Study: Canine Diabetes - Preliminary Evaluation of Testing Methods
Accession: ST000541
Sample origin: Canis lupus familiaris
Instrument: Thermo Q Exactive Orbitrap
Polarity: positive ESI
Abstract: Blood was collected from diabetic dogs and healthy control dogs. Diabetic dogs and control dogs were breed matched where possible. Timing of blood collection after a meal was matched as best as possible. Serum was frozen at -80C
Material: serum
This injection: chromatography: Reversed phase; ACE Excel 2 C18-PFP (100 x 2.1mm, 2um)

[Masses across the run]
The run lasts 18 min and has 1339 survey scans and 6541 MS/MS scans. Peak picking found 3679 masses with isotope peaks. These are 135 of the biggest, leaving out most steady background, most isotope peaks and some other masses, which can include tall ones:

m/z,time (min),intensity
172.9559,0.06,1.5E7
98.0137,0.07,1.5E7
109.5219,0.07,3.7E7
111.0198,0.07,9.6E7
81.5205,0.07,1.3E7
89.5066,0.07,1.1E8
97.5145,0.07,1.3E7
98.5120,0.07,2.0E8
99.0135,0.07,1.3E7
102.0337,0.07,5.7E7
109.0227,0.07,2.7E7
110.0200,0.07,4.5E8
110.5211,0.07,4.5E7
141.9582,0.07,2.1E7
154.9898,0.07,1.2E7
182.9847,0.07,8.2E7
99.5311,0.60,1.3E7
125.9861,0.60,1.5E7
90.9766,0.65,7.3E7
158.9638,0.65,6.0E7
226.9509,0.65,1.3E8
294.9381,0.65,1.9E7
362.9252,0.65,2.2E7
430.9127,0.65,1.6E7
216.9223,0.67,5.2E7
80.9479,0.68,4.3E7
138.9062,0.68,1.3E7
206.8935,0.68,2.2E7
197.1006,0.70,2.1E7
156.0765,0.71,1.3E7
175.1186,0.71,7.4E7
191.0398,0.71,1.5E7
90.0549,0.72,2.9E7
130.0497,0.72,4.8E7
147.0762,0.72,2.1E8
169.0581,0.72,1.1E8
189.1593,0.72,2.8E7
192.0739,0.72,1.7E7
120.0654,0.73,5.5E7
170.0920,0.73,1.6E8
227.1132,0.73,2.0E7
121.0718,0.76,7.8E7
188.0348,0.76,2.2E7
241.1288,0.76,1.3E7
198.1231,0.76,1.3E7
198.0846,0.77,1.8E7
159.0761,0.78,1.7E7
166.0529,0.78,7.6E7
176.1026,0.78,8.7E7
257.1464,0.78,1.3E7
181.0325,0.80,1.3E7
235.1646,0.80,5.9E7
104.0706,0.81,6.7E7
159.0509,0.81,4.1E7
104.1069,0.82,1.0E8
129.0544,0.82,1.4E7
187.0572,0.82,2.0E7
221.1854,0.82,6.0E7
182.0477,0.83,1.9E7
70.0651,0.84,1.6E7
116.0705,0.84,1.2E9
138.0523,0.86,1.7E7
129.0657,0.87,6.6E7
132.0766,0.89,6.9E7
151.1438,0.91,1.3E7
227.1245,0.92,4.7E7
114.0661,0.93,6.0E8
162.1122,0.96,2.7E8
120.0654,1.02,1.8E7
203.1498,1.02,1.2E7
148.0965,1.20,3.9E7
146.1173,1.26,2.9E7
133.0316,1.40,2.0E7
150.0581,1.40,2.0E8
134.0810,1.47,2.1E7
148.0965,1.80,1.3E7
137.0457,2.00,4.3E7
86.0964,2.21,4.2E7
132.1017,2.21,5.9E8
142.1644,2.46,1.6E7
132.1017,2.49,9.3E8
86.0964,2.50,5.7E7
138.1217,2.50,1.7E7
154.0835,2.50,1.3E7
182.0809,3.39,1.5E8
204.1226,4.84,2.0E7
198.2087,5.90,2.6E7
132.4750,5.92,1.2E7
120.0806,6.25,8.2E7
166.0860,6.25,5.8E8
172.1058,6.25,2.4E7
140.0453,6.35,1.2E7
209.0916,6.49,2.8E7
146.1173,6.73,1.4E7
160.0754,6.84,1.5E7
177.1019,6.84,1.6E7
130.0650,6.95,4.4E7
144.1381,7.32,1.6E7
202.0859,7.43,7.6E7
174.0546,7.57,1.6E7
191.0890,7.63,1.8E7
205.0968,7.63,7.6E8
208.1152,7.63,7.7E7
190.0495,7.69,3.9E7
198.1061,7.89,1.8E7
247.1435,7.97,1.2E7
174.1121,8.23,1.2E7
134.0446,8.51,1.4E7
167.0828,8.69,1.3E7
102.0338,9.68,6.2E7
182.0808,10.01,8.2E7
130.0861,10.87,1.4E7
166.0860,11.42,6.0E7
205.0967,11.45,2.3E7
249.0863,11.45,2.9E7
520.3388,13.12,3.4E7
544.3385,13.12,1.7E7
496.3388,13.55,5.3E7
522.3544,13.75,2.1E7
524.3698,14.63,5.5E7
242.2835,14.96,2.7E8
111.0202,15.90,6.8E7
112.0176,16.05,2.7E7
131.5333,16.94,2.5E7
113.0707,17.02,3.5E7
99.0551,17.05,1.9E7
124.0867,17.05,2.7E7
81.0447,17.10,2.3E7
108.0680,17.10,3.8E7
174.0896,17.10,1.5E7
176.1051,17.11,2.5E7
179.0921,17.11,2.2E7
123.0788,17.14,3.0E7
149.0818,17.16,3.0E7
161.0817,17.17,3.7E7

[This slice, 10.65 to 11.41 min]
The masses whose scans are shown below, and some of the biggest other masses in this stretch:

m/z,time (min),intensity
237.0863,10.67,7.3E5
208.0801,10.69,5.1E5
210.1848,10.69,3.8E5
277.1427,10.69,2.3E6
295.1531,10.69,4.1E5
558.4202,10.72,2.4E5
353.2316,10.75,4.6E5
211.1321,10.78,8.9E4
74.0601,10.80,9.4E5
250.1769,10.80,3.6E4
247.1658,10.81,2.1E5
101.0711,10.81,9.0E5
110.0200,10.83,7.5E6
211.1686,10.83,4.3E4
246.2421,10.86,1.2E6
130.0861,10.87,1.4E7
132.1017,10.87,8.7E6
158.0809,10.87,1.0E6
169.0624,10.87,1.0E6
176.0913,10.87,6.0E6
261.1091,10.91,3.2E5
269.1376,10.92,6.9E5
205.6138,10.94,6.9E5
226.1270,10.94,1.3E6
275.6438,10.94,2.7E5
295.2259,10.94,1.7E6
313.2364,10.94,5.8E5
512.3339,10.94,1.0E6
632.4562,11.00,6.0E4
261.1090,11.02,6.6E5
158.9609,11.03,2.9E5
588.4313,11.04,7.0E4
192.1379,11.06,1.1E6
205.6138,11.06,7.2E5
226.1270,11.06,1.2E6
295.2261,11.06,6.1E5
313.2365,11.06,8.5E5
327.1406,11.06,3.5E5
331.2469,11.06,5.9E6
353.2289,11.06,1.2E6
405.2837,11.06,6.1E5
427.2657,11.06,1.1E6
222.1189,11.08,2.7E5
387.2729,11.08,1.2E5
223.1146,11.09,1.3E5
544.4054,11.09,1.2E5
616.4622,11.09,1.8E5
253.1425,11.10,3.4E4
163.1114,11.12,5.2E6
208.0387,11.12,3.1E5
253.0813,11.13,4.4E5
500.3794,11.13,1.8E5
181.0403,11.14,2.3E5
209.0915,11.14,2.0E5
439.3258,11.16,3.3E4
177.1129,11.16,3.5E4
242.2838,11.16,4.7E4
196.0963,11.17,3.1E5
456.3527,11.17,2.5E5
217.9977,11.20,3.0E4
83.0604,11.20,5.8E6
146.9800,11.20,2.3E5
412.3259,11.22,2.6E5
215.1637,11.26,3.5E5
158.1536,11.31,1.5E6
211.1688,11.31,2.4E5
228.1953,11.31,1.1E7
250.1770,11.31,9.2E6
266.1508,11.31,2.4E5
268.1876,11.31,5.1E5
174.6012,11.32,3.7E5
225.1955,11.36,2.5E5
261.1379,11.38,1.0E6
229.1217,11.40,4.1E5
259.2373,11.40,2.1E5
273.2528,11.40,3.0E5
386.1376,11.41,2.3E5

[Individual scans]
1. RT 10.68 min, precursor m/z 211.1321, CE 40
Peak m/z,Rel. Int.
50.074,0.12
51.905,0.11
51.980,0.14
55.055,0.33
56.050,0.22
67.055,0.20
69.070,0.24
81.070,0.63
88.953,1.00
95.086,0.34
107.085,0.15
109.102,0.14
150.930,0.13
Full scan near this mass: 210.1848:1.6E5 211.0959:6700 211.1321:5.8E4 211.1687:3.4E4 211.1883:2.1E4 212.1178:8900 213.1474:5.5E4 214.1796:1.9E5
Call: Ion formula probably C12H19O3+. Confidence 0.65. The spectrum may be mixed.
Peaks:
- m/z 55.055 C4H7+
- m/z 67.055 C5H7+
- m/z 69.070 C5H9+
- m/z 81.070 C6H9+
- m/z 95.086 C7H11+
- m/z 107.085 C8H11+
- m/z 109.102 C8H13+

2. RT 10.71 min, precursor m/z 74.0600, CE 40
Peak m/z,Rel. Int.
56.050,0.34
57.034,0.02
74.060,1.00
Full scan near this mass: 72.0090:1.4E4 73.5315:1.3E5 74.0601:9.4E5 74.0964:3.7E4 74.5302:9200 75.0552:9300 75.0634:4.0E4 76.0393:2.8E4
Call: Tentatively Aminoacetone, CC(=O)CN (C3H7NO, [M+H]+). Confidence 0.52.
Ranked candidates for C3H7NO [M+H]+:
- Aminoacetone, CC(=O)CN: 0.52
- something else: 0.48
Peaks:
- m/z 56.050 C3H6N+
- m/z 57.034 C3H5O+
- m/z 74.060 C3H8NO+ precursor

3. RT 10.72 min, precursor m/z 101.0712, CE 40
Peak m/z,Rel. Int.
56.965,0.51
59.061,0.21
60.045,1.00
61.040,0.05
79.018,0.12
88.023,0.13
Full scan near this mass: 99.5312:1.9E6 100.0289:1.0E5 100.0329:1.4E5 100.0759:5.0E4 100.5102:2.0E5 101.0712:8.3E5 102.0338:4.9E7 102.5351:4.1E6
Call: Ion formula probably C4H9N2O+. Confidence 0.88.
Peaks:
- m/z 59.061 C2H7N2+
- m/z 60.045 C2H6NO+

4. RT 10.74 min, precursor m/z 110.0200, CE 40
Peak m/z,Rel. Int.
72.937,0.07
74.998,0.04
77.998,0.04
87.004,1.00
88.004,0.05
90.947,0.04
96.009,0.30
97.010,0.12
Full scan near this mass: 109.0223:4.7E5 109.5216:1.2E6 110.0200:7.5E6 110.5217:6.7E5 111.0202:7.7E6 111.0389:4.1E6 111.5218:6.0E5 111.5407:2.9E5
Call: Reads as inorganic or metal-containing ion. Confidence 0.92.

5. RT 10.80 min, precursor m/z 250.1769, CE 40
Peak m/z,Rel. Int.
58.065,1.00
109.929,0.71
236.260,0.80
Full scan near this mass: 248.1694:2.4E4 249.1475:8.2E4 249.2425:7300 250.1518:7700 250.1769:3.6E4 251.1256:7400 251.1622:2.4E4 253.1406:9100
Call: Ion formula probably C13H25NNaO2+. This ion alone may not settle the call.

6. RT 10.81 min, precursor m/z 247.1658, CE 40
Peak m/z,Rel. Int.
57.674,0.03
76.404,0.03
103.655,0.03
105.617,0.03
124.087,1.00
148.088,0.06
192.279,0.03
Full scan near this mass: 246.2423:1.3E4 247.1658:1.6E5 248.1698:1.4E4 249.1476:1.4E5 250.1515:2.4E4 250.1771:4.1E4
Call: Ion formula probably C12H19N6+. Confidence 0.81.
Peaks:
- m/z 124.087 C6H10N3+
- m/z 148.088 C8H10N3+

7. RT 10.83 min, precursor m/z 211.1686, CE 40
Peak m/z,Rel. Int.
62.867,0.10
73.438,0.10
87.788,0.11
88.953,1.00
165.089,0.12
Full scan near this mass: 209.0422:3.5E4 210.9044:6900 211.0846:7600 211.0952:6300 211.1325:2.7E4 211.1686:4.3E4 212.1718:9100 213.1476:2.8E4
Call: Ion formula probably C13H23O2+. A better scan would help confirm this. Some main peaks are unassigned, so the spectrum may be mixed. The spectrum may be mixed.

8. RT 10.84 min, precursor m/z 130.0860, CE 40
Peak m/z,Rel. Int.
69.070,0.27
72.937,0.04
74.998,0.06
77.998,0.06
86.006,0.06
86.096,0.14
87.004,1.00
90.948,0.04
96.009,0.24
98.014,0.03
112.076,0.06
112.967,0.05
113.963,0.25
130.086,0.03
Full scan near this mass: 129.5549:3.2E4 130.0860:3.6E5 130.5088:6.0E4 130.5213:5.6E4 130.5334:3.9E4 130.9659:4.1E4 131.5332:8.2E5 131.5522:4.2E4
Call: C6H12NO2+; most likely C6H11NO2 as [M+H]+. No structure assigned. Some main peaks are unassigned, so the spectrum may be mixed.

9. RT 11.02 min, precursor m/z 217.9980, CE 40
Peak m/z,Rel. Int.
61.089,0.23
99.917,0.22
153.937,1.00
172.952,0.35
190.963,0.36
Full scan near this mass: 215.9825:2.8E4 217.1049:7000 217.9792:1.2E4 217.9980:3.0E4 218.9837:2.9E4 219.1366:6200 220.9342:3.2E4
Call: Reads as inorganic or metal-containing ion. Confidence 0.65.

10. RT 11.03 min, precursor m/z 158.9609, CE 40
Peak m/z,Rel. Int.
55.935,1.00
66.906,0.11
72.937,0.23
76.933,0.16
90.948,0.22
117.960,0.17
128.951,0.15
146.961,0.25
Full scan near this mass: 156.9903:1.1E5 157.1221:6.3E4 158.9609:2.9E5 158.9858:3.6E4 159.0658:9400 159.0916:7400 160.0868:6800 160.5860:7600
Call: Reads as inorganic or metal-containing ion. A better scan would help confirm this. Confidence 0.78.

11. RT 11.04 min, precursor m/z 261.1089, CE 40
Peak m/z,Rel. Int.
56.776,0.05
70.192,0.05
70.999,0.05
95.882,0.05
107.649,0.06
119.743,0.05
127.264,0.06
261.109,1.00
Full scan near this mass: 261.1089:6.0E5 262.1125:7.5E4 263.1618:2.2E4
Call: Composition C13H18NaO4+; not identified further. This ion alone may not settle the call.

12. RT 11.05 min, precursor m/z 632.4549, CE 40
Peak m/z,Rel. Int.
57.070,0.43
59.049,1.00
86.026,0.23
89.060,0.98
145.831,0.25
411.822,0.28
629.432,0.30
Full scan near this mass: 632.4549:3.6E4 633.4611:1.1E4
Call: Unassigned.

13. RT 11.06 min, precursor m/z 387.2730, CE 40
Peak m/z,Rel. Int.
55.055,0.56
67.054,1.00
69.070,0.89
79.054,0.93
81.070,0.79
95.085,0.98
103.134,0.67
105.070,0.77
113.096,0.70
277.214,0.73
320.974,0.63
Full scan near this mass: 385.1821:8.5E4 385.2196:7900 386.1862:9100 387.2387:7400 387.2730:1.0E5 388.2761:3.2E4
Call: Ion formula probably C21H39O6+. Confidence 0.65.
Peaks:
- m/z 55.055 C4H7+
- m/z 67.054 C5H7+
- m/z 69.070 C5H9+
- m/z 79.054 C6H7+
- m/z 81.070 C6H9+
- m/z 95.085 C7H11+
- m/z 105.070 C8H9+
- m/z 113.096 C7H13O+

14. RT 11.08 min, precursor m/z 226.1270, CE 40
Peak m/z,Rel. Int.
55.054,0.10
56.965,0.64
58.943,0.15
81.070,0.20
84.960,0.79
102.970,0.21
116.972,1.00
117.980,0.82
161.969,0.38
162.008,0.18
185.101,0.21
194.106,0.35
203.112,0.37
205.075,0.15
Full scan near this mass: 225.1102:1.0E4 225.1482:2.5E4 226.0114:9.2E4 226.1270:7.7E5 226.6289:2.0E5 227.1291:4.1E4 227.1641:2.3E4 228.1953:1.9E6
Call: Reads as multiply charged ion. This ion alone may not settle the call. Confidence 0.90.

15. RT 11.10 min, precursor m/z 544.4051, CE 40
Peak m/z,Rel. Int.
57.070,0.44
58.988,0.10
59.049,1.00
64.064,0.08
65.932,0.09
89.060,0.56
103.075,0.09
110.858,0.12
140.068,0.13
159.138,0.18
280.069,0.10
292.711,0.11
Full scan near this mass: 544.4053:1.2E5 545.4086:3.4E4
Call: Ion formula probably C26H58NO10+. This spectrum alone may not be enough to confirm it. Confidence 0.60.
Peaks:
- m/z 57.070 C4H9+
- m/z 59.049 C3H7O+
- m/z 89.060 C4H9O2+
- m/z 103.075 C5H11O2+
- m/z 159.138 C9H19O2+

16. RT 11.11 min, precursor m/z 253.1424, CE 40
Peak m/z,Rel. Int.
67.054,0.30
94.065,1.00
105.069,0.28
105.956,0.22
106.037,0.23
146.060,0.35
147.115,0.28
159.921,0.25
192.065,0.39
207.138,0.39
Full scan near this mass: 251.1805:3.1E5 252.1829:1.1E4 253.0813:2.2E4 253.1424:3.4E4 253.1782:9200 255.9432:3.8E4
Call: Losses from the precursor: CH2O2 to 207.138.

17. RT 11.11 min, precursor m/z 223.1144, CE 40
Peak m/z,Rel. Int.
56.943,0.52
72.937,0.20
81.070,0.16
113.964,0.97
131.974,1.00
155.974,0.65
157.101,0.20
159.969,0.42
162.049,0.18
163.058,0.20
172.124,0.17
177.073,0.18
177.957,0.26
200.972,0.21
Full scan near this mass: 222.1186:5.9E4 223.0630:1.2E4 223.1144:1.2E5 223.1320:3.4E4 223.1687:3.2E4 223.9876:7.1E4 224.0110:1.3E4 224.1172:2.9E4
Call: Ion formula probably C13H19OS+. This spectrum alone may not be enough to confirm it. Some main peaks are unassigned, so the spectrum may be mixed.

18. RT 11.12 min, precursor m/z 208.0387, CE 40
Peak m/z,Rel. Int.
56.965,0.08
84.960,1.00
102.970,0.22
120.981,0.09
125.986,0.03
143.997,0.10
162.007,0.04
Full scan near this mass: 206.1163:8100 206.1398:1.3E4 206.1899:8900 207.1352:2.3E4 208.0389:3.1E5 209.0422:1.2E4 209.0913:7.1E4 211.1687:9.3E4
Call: Reads as inorganic or metal-containing ion. Confidence 0.80.

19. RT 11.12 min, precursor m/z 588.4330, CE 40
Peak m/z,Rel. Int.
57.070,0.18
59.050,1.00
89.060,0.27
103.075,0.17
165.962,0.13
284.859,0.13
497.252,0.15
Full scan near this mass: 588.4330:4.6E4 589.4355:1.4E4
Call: Ion formula probably C28H62NO11+. Confidence 0.65.
Ranked candidates for C28H58O11 [M+NH4]+:
- CC(CO)OCC(C)OCC(C)OCC(C)OCC(C)OCC(C)OCC(C)OCC(C)OCCOCCO (in silico): 0.13
- something else: 0.87
Peaks:
- m/z 57.070 C4H9+
- m/z 59.050 C3H7O+
- m/z 89.060 C4H9O2+
- m/z 103.075 C5H11O2+

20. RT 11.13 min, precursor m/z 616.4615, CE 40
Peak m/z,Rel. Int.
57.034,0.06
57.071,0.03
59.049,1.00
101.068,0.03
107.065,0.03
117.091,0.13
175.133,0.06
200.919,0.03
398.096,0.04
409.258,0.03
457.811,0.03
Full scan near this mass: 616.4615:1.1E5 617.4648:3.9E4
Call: Likely PPG (10), CC(O)COC(C)COC(C)COC(C)COC(C)COC(C)COC(C)COC(C)COC(C)COC(C)CO (C30H62O11, [M+NH4]+). Confidence 0.80. Likely class: Organooxygen compounds.
Ranked candidates for C30H62O11 [M+NH4]+:
- PPG (10), CC(O)COC(C)COC(C)COC(C)COC(C)COC(C)COC(C)COC(C)COC(C)COC(C)CO: 0.80
- CC(O)COC(C)COC(C)COC(C)COC(C)COCC(C)OCC(C)OCC(C)OCC(C)OCC(C)O: 0.06
- something else: 0.14
Peaks:
- m/z 57.034 C3H5O+
- m/z 59.049 C3H7O+
- m/z 117.091 C6H13O2+
- m/z 175.133 C9H19O3+

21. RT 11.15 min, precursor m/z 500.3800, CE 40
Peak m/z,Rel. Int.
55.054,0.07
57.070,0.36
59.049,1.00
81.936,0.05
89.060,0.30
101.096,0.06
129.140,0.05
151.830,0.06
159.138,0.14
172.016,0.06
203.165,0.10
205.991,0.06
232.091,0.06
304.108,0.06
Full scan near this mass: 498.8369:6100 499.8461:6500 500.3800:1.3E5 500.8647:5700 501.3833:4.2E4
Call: Not annotated.

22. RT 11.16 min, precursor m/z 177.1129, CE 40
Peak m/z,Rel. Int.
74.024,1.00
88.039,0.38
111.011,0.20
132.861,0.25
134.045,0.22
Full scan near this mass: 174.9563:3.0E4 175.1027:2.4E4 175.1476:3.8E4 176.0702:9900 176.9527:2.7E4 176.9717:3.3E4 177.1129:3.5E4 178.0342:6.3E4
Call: Unassigned. The spectrum may be mixed.

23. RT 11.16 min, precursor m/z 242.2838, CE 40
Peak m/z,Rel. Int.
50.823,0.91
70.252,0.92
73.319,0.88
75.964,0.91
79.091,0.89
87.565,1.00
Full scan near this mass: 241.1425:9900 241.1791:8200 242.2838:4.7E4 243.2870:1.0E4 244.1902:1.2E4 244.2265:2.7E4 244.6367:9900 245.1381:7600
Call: Composition C16H36N+; not identified further. A better scan would help confirm this. Some main peaks are unassigned, so the spectrum may be mixed.

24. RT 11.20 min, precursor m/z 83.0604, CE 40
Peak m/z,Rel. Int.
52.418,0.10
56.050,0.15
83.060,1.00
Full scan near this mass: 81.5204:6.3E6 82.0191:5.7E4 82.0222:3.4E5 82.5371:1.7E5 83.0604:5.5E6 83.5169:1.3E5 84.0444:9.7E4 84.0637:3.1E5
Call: C4H7N2+; most likely C4H6N2 as [M+H]+. No structure assigned. A better scan would help confirm this. Confidence 0.74.
Ranked candidates for C4H6N2 [M+H]+:
- Fomepizole, Cc1cn[nH]c1: 0.13
- 1-Methylimidazole, Cn1ccnc1: 0.04
- something else: 0.83
Peaks:
- m/z 56.050 C3H6N+
- m/z 83.060 C4H7N2+ precursor

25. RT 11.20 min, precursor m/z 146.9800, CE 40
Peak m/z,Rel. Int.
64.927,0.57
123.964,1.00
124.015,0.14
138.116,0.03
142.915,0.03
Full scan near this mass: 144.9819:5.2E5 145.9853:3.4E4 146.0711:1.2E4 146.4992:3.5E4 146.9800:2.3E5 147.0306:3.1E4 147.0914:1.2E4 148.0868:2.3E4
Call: Reads as inorganic or metal-containing ion. Confidence 0.80.

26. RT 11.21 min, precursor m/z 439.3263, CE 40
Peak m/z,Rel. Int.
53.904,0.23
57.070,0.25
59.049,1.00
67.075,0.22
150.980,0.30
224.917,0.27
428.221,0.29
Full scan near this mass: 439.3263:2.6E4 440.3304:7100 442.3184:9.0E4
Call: Ion formula probably C22H47O8+. This ion alone may not settle the call.

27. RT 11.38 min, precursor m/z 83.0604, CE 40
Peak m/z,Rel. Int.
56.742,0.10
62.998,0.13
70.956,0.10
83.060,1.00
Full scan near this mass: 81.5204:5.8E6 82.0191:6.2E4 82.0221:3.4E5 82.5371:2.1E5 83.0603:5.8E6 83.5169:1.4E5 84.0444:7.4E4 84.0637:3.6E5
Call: Composition C4H7N2+; not identified further. A better scan would help confirm this.

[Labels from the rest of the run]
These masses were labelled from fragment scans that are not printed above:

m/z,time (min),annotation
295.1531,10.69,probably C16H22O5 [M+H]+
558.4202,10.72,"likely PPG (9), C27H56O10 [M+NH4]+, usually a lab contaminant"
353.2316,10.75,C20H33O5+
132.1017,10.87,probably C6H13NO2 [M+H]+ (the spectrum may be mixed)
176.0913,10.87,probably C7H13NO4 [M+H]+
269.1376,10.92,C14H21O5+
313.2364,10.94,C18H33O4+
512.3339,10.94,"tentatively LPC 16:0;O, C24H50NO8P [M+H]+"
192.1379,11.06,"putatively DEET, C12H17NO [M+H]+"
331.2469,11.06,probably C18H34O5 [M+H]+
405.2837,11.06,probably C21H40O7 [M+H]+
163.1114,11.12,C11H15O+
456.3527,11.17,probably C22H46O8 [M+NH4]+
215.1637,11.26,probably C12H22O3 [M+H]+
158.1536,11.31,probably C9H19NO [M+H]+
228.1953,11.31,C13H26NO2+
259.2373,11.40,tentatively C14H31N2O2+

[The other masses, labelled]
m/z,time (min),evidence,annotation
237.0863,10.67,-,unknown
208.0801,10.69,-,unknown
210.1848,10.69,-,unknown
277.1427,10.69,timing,probably [M+H-H2O]+ of the molecule that gives 295.1531 (C16H22O5)
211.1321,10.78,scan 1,tentatively C12H19O3+ (the spectrum may be mixed)
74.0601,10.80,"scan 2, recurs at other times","tentatively Aminoacetone, C3H7NO [M+H]+ (perhaps background, or a peak's tail)"
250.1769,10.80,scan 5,tentatively C13H25NNaO2+
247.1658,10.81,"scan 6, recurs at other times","tentatively C12H19N6+ (perhaps background, or a peak's tail)"
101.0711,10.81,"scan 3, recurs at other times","tentatively C4H9N2O+ (perhaps background, or a peak's tail)"
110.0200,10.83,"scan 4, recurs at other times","probably an inorganic or metal-containing ion (perhaps background, or a peak's tail)"
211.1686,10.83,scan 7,tentatively C13H23O2+ (the spectrum may be mixed)
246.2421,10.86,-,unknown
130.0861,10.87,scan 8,probably C6H11NO2 [M+H]+ (the spectrum may be mixed)
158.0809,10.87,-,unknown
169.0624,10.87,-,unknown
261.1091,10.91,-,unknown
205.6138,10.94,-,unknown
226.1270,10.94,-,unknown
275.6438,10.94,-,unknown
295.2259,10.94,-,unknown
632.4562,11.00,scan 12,unknown
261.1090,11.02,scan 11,probably C13H18NaO4+
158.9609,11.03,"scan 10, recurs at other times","probably an inorganic or metal-containing ion (perhaps background, or a peak's tail)"
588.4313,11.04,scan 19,tentatively C28H62NO11+
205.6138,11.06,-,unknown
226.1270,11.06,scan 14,probably a multiply charged ion
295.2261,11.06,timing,probably [M+H-2H2O]+ of the molecule that gives 331.2469 (C18H34O5)
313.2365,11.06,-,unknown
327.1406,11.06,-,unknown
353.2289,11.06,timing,probably [M+Na]+ of the molecule that gives 331.2469 (C18H34O5)
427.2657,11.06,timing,probably [M+Na]+ of the molecule that gives 405.2837 (C21H40O7)
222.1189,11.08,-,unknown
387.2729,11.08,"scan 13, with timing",probably [M+H-H2O]+ of the molecule that gives 405.2837 (C21H40O7)
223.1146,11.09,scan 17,tentatively C13H19OS+ (the spectrum may be mixed)
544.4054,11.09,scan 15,tentatively C26H58NO10+
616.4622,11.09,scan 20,"likely PPG (10), C30H62O11 [M+NH4]+, usually a lab contaminant"
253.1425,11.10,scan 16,unknown
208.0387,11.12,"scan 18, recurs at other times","probably an inorganic or metal-containing ion (perhaps background, or a peak's tail)"
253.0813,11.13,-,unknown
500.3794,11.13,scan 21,unknown
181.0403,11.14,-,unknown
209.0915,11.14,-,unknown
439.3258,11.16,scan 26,tentatively C22H47O8+
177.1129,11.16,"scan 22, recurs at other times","unknown (perhaps background, or a peak's tail)"
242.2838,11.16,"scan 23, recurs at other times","probably C16H36N+ (the spectrum may be mixed) (perhaps background, or a peak's tail)"
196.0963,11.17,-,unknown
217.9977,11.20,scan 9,probably an inorganic or metal-containing ion
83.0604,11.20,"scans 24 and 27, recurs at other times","probably C4H6N2 [M+H]+ (perhaps background, or a peak's tail)"
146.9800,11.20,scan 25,probably an inorganic or metal-containing ion
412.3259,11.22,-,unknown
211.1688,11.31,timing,probably [M+H-NH3]+ of the molecule that gives 228.1953 (C13H25NO2)
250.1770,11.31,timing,probably [M+Na]+ of the molecule that gives 228.1953 (C13H25NO2)
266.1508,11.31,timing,probably [M+K]+ of the molecule that gives 228.1953 (C13H25NO2)
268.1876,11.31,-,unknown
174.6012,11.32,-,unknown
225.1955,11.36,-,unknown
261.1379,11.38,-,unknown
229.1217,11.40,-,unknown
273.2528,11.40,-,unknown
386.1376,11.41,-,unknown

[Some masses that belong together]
- At 10.69 min, 2 masses probably come from one molecule, C16H22O5: 295.1531 [M+H]+ and 277.1427 [M+H-H2O]+.
- At 11.06 min, 3 masses probably come from one molecule, C18H34O5: 331.2469 [M+H]+, 353.2289 [M+Na]+ and 295.2261 [M+H-2H2O]+.
- At 11.06 min, 3 masses probably come from one molecule, C21H40O7: 405.2837 [M+H]+, 427.2657 [M+Na]+ and 387.2729 [M+H-H2O]+.
- At 11.31 min, 4 masses probably come from one molecule, C13H25NO2: 228.1953 [M+H]+, 250.1770 [M+Na]+, 266.1508 [M+K]+ and 211.1688 [M+H-NH3]+.